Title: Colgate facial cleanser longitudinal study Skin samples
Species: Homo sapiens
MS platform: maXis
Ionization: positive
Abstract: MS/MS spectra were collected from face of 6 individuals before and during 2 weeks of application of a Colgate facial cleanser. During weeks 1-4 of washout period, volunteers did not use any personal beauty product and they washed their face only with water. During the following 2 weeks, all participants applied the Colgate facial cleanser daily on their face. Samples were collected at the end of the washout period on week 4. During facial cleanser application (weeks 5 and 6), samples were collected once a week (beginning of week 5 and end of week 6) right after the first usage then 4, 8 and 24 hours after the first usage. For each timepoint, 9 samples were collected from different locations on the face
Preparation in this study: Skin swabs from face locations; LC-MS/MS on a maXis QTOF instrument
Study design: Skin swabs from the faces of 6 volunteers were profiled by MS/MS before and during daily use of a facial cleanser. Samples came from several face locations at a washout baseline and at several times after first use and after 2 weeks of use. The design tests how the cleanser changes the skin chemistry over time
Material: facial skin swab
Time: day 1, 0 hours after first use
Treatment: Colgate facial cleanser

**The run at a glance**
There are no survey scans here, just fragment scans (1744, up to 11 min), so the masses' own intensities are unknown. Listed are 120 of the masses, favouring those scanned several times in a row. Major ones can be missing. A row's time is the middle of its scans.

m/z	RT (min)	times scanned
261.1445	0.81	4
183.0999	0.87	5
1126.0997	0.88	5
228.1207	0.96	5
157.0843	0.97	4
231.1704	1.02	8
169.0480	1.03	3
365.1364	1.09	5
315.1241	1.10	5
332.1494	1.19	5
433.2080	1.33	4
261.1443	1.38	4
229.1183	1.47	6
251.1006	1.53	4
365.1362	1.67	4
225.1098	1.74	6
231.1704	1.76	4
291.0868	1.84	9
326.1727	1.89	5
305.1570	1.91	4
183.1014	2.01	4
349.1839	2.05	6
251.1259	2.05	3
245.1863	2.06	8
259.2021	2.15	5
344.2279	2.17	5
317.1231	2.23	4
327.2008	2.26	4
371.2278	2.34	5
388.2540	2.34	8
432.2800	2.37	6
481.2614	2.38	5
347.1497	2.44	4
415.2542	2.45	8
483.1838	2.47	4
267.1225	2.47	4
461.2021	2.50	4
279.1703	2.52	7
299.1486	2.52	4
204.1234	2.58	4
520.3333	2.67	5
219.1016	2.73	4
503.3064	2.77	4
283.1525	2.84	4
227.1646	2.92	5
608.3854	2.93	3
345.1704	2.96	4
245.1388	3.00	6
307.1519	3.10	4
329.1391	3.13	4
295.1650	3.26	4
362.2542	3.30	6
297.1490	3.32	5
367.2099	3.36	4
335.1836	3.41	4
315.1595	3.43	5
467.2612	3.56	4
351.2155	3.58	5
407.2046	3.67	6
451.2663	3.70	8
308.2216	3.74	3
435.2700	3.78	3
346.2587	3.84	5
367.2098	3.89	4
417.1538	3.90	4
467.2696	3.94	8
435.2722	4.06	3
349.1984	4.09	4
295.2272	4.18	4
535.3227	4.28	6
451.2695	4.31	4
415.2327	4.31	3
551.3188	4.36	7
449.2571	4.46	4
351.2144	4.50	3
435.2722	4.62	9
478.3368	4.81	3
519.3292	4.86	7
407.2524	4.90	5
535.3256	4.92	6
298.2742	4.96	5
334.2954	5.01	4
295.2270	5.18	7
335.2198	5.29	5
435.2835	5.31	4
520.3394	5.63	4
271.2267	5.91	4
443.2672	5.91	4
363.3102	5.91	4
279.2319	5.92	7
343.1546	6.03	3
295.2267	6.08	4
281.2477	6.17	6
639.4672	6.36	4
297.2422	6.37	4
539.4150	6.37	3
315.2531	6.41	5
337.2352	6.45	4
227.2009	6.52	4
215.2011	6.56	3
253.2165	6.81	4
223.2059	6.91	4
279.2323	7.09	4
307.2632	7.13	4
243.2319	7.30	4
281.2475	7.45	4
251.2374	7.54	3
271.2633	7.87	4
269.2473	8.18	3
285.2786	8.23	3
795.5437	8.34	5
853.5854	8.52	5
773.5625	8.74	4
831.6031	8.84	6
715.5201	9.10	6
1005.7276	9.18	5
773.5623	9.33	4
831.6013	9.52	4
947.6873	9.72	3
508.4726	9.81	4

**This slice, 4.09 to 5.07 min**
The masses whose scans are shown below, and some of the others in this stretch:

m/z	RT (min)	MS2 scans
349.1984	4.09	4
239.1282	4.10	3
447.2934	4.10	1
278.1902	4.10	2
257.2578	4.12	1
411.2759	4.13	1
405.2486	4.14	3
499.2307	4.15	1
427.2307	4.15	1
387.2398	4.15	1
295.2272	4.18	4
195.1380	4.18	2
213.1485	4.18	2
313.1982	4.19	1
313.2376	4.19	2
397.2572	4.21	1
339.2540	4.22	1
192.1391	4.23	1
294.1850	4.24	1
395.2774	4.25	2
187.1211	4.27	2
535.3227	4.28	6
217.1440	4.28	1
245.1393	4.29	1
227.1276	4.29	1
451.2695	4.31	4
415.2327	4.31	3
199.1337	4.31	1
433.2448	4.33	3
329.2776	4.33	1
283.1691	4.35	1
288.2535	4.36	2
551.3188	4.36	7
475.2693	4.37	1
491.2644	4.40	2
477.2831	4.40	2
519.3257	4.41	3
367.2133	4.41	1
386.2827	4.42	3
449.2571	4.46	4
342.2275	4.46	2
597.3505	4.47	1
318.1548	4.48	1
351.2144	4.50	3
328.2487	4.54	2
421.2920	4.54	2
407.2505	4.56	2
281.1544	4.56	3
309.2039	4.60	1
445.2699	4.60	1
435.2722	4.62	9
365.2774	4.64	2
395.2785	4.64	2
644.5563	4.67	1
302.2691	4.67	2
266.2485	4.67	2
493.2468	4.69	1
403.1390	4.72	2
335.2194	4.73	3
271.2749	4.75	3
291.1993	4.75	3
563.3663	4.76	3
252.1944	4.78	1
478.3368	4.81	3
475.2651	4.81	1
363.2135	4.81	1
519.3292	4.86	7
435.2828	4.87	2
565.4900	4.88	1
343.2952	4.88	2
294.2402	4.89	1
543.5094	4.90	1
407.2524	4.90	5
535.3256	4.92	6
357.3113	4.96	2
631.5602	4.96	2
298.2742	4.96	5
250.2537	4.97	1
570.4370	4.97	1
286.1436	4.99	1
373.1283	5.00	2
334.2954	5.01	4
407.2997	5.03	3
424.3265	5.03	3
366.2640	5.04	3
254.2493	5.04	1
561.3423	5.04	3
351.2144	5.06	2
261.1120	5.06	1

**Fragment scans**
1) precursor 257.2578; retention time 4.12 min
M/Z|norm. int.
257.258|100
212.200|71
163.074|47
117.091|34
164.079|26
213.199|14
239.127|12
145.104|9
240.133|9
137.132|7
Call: Ion formula probably C15H33N2O+. This scan alone may not settle the call.

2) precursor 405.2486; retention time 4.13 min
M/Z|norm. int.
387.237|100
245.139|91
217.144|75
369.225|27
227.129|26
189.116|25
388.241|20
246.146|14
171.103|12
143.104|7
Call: Ion formula probably C20H37O8+.
Peak assignments:
- 217.144 C11H21O4+
- 227.129 C12H19O4+
- 245.139 C12H21O5+
- 387.237 C20H35O7+ (loss of H2O)

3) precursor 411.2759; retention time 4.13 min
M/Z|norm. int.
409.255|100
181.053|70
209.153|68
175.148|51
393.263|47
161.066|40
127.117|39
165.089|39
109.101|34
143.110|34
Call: Ion formula probably C23H39O6+. This scan alone may not settle the call. Some main peaks are unassigned, so the spectrum may be mixed.

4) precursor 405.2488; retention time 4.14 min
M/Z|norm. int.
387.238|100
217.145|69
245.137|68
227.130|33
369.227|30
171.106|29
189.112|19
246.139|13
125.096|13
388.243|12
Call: Ion formula C20H37O8+; adduct and structure open. This scan alone may not settle the call.

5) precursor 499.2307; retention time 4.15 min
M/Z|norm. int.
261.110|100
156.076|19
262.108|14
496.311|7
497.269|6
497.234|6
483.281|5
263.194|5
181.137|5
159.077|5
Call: Ion formula C26H36NaO8+; adduct and structure open. (p = 0.91).
Peak assignments:
- 261.110 C13H18NaO4+

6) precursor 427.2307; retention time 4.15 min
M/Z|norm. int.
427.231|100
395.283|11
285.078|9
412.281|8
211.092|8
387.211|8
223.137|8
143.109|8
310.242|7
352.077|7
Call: Ion formula C20H36NaO8+; adduct and structure open. Another ion of the same compound would help confirm this.

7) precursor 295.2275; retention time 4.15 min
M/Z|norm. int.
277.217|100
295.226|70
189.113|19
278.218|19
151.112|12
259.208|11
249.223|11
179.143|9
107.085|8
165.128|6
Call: Ion formula C18H31O3+; adduct and structure open. (p = 1.00).
Peak assignments:
- 107.085 C8H11+
- 151.112 C10H15O+
- 165.128 C11H17O+
- 179.143 C12H19O+
- 249.223 C17H29O+ (loss of CH2O2)
- 277.217 C18H29O2+ (loss of H2O)
- 295.226 precursor

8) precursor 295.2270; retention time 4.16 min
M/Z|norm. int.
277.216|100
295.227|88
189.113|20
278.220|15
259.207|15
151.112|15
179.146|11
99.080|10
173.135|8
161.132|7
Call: Ion C18H31O3+, likely [M+H]+ of C18H30O3; structure open. (p = 0.91).
Peak assignments:
- 99.080 C6H11O+
- 151.112 C10H15O+
- 161.132 C12H17+
- 259.207 C18H27O+ (loss of 2 H2O)
- 277.216 C18H29O2+ (loss of H2O)
- 295.227 precursor

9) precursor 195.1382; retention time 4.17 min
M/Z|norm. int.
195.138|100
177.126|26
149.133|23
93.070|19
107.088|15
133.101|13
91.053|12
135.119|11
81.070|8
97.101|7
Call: Ion formula C12H19O2+; adduct and structure open.

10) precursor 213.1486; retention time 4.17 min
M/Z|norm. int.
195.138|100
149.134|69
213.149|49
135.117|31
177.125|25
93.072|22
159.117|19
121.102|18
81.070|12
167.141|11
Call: Ion C12H21O3+, likely [M+H]+ of C12H20O3; structure open. This scan alone may not settle the call. (p = 0.73).
Peak assignments:
- 81.070 C6H9+
- 121.102 C9H13+ (loss of C3H8O3)
- 135.117 C10H15+ (loss of C2H6O3)
- 159.117 C12H15+ (loss of 3 H2O)
- 195.138 C12H19O2+ (loss of H2O)
- 213.149 precursor

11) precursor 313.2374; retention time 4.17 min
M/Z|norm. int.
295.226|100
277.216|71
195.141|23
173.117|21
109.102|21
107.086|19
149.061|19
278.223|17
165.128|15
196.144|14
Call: Ion C18H33O4+, likely [M+H]+ of C18H32O4; structure open. This scan alone may not settle the call. (p = 0.77).
Peak assignments:
- 107.086 C8H11+
- 149.061 C9H9O2+
- 165.128 C11H17O+
- 173.117 C9H17O3+
- 277.216 C18H29O2+ (loss of 2 H2O)
- 278.223 C18H30O2+•
- 295.226 C18H31O3+ (loss of H2O)

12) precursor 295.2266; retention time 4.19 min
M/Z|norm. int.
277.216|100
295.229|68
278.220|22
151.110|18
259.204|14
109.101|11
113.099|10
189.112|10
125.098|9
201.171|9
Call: Elutes with scan 11, and the two masses fit one molecule, C18H32O4, as [M+H]+ there and [M+H-H2O]+ here. So this ion is probably C18H31O3+.
Peak assignments:
- 109.101 C8H13+
- 277.216 C18H29O2+ (loss of H2O)
- 295.229 precursor
Structure candidates for C18H30O3 [M+H]+, most likely first:
- 8-(5-hexylfuran-2-yl)octanoic acid, CCCCCCc1ccc(CCCCCCCC(=O)O)o1 10%
- OPC-8, CCC=CCC1C(=O)CCC1CCCCCCCC(=O)O 4%
- something else 86%

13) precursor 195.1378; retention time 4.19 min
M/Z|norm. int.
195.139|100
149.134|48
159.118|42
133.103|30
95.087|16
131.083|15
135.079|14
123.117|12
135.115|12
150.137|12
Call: Ion C12H19O2+, likely [M+H]+ of C12H18O2; structure open.

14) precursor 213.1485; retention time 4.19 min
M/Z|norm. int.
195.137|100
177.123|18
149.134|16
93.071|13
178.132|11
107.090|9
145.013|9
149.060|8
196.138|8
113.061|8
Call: Ion formula C12H21O3+; adduct and structure open. This scan alone may not settle the call.

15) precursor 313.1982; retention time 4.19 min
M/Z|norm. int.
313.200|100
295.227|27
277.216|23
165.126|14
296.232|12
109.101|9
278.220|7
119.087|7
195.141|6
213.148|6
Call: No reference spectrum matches. No confident formula. Fragments with one fitting formula: 109.101 C8H13+.

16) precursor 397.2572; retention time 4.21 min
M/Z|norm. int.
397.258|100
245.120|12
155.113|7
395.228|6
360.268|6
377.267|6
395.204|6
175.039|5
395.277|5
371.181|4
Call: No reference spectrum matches. No confident formula.

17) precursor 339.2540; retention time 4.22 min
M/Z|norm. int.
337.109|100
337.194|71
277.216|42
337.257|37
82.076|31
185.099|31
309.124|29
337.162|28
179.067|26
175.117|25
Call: Ion formula probably C20H35O4+. This scan alone may not settle the call. Some main peaks are unassigned, so the spectrum may be mixed.

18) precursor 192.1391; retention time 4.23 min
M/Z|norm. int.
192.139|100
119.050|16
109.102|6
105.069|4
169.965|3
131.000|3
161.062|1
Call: Ion formula probably C12H18NO+. This scan alone may not settle the call.

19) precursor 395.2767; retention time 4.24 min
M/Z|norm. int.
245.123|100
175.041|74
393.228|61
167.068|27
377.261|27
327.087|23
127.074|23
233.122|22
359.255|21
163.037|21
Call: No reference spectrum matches. No confident formula. Losses from the precursor: 2 H2O to 359.255.

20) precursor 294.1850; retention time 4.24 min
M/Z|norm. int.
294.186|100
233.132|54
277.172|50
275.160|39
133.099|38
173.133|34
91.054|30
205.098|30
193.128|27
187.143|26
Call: Tentatively Amitriptylinoxide, C[N+](C)([O-])CCC=C1c2ccccc2CCc2ccccc21 (C20H23NO, [M+H]+). Some main peaks are unassigned, so the spectrum may be mixed.

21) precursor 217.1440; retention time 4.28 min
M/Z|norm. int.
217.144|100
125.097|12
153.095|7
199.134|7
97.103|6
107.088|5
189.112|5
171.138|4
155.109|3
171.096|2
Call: Ion formula C11H21O4+; adduct and structure open. This scan alone may not settle the call.

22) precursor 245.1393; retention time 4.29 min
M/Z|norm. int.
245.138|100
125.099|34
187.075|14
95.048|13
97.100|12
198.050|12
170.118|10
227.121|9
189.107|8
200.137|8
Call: Ion formula probably C12H21O5+. This scan alone may not settle the call.

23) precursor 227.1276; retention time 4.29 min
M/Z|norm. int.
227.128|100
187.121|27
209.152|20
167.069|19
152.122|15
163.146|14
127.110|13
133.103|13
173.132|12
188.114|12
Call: Ion formula probably C12H19O4+. The call may need more than this one scan.

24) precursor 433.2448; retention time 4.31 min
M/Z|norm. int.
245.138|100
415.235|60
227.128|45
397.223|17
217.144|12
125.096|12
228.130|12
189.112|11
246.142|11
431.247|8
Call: Ion formula probably C21H37O9+.
Peak assignments:
- 125.096 C8H13O+
- 189.112 C9H17O4+
- 217.144 C11H21O4+
- 227.128 C12H19O4+
- 245.138 C12H21O5+
- 397.223 C21H33O7+ (loss of 2 H2O)

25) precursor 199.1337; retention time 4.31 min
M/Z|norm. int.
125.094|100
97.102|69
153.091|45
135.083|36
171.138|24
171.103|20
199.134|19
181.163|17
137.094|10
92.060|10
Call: Ion formula C11H19O3+; adduct and structure open. This scan alone may not settle the call. Some main peaks are unassigned, so the spectrum may be mixed.

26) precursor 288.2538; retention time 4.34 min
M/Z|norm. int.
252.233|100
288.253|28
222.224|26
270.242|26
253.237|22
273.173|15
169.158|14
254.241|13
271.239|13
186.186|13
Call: Ion formula C16H34NO3+; adduct and structure open. (p = 0.98).
Peak assignments:
- 169.158 C11H21O+
- 252.233 C16H30NO+ (loss of 2 H2O)
- 270.242 C16H32NO2+ (loss of H2O)
- 288.253 precursor

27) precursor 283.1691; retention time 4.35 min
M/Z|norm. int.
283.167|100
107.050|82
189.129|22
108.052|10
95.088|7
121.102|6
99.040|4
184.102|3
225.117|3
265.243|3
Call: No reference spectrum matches. Candidate ion formulas, none certain: C19H23O2+, score 0.13. Fragments with one fitting formula: 121.102 C9H13+, 107.050 C7H7O+.

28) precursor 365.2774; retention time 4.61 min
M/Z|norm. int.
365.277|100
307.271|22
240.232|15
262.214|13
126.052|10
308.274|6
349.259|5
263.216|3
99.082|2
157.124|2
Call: [M+Na]+ of C19H38N2O3: Lauramidopropyl betaine, CCCCCCCCCCCC(=O)NCCC[N+](C)(C)CC(=O)[O-], or an isomer much like it. (p = 0.94).
Peak assignments:
- 126.052 C4H9NNaO2+
- 240.232 C15H30NO+
- 262.214 C15H29NNaO+
- 307.271 C17H36N2NaO+ (loss of C2H2O2)
- 365.277 precursor

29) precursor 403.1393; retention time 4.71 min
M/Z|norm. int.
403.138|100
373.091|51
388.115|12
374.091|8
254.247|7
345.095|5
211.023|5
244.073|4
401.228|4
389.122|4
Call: Ion C21H23O8+, likely [M+H]+ of C21H22O8; structure open. (p = 0.94).
Peak assignments:
- 373.091 C19H17O8+ (loss of C2H6)
- 388.115 C20H20O8+•
- 389.122 C20H21O8+ (loss of CH2)
- 403.138 precursor
Structure candidates for C21H22O8 [M+H]+, most likely first:
- Hexamethylquercetagetin, COc1ccc(-c2oc3cc(OC)c(OC)c(OC)c3c(=O)c2OC)cc1OC 7%
- Nobiletin, COc1ccc(-c2cc(=O)c3c(OC)c(OC)c(OC)c(OC)c3o2)cc1OC 4%
- something else 89%

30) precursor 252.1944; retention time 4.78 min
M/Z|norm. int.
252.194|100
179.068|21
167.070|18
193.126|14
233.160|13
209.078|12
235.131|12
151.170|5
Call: Ion formula probably C13H27NNaO2+. Another ion of the same compound would help confirm this.

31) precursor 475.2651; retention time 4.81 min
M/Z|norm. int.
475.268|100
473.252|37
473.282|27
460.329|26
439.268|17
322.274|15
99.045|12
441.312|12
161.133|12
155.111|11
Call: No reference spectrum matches. No confident formula. Fragments with one fitting formula: 161.133 C12H17+.

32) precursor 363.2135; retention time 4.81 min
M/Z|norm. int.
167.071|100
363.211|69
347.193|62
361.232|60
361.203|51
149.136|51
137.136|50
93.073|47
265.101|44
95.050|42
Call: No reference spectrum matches. No confident formula. Fragments with one fitting formula: 167.071 C9H11O3+.

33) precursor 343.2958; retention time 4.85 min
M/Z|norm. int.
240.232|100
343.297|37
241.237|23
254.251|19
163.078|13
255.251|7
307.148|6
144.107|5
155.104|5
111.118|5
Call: Ion formula C19H39N2O3+; adduct and structure open. (p = 0.99). Class: Carboxylic acids and derivatives.
Peak assignments:
- 111.118 C8H15+
- 240.232 C15H30NO+
- 343.297 precursor

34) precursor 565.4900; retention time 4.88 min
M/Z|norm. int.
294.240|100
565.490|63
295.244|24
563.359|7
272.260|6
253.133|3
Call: Ion formula probably C32H66N2NaO4+. Another ion of the same compound would help confirm this. (p = 0.81).
Peak assignments:
- 272.260 C16H34NO2+
- 294.240 C16H33NNaO2+
- 565.490 precursor

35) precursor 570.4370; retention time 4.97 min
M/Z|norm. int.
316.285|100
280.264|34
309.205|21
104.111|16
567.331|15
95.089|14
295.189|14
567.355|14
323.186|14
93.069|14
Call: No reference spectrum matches. Candidate ion formulas, none certain: C32H60NO7+, score 0.44.

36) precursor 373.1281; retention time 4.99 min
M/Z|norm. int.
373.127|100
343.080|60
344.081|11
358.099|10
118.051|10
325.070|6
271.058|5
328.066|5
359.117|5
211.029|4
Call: Ion C20H21O7+, likely [M+H]+ of C20H20O7; structure open. (p = 0.96).
Peak assignments:
- 325.070 C18H13O6+
- 343.080 C18H15O7+ (loss of C2H6)
- 373.127 precursor
Structure candidates for C20H20O7 [M+H]+, most likely first:
- Tangeritin, COc1ccc(-c2cc(=O)c3c(OC)c(OC)c(OC)c(OC)c3o2)cc1 25%
- Auranetin, COc1ccc(-c2oc3c(OC)c(OC)c(OC)cc3c(=O)c2OC)cc1 4%
- something else 71%

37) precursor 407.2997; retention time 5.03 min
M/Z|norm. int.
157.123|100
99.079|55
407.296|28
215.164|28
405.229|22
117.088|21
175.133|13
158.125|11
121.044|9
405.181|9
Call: Ion formula probably C21H43O7+. (p = 0.58).
Peak assignments:
- 157.123 C9H17O2+
- 175.133 C9H19O3+
- 215.164 C12H23O3+
- 407.296 precursor
Structure candidates, most likely first:
- PPG (7), CC(O)COC(C)COC(C)COC(C)COC(C)COC(C)COC(C)CO as [M+H-H2O]+ 21%
- C=CCOCC(C)OCC(C)OCC(C)OCC(C)OCC(C)OCC(C)O as [M+H]+ 9%
- something else 70%

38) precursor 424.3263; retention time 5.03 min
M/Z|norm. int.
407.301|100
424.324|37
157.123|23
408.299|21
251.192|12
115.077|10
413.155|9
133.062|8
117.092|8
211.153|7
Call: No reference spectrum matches. Candidate ion formulas, none certain: C21H46NO7+, score 0.55. Top candidate: [M+NH4]+ of C21H42O7. Under C21H46NO7+: assigned ions: 407.301 C21H43O7+, 157.123 C9H17O2+, 117.092 C6H13O2+. Losses from the precursor: NH3 to 407.301.

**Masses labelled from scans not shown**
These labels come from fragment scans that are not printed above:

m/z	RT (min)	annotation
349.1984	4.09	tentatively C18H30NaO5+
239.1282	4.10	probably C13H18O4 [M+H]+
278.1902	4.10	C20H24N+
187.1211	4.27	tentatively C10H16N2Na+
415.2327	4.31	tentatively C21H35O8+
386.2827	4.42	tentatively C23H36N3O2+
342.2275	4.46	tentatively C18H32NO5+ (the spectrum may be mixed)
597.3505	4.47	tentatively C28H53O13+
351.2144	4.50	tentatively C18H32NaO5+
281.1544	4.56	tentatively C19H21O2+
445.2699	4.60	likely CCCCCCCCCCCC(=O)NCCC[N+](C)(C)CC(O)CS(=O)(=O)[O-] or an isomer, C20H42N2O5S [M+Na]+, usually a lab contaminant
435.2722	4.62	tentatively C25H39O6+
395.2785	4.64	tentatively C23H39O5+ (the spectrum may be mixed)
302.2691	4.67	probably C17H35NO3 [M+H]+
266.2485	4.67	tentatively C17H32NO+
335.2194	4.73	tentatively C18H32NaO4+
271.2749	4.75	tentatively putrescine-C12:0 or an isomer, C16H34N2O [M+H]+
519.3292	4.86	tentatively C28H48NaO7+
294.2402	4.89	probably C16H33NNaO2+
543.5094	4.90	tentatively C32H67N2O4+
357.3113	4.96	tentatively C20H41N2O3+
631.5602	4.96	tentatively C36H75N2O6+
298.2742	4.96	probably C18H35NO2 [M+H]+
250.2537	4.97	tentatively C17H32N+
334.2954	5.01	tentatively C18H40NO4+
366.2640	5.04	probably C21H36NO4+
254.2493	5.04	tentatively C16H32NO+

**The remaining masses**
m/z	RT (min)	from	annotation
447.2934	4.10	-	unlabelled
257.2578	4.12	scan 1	tentatively C15H33N2O+
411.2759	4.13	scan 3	tentatively C23H39O6+ (the spectrum may be mixed)
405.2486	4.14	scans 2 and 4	tentatively C20H37O8+
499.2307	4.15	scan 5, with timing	probably [2M+Na]+ of the molecule that gives 239.1282 (C13H18O4)
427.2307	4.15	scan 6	probably C20H36NaO8+
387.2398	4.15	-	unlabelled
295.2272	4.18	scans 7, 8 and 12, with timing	probably [M+H-H2O]+ of the molecule that gives 313.2376 (C18H32O4)
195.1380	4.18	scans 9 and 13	probably C12H18O2 [M+H]+
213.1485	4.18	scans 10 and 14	probably C12H20O3 [M+H]+
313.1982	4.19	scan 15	unlabelled
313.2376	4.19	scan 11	probably C18H32O4 [M+H]+
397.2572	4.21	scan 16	unlabelled
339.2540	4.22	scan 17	tentatively C20H35O4+ (the spectrum may be mixed)
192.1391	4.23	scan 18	tentatively C12H18NO+
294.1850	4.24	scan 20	tentatively Amitriptylinoxide, C20H23NO [M+H]+ (the spectrum may be mixed)
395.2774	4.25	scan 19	unlabelled
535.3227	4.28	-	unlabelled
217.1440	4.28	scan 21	probably C11H21O4+
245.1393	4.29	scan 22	tentatively C12H21O5+
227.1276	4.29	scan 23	tentatively C12H19O4+
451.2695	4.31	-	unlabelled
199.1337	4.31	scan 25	probably C11H19O3+ (the spectrum may be mixed)
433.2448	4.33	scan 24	tentatively C21H37O9+
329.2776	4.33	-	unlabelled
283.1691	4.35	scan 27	unlabelled
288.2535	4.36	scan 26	C16H34NO3+
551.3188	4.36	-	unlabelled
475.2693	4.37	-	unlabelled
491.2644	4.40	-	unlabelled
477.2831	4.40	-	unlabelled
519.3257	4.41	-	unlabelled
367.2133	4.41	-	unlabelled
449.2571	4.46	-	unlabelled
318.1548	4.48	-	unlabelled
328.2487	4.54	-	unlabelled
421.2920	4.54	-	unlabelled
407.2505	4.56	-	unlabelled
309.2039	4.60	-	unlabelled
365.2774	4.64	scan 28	Lauramidopropyl betaine or an isomer, C19H38N2O3 [M+Na]+, usually a lab contaminant
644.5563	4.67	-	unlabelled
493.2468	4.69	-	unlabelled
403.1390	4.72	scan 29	probably C21H22O8 [M+H]+
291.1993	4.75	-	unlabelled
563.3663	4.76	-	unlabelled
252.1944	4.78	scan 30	tentatively C13H27NNaO2+
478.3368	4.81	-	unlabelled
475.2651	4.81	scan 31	unlabelled
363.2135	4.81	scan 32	unlabelled
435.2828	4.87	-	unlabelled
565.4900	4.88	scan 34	tentatively C32H66N2NaO4+
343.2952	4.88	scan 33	C19H39N2O3+
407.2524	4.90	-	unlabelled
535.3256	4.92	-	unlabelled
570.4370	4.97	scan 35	unlabelled
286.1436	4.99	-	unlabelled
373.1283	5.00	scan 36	probably C20H20O7 [M+H]+
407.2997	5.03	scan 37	tentatively C21H43O7+
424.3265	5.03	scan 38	unlabelled
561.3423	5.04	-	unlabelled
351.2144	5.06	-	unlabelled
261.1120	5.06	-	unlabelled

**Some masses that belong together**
- At 4.10 min, 2 masses probably come from one molecule, C13H18O4: 239.1282 [M+H]+ and 499.2307 [2M+Na]+.
- At 4.19 min, 2 masses probably come from one molecule, C18H32O4: 313.2376 [M+H]+ and 295.2272 [M+H-H2O]+.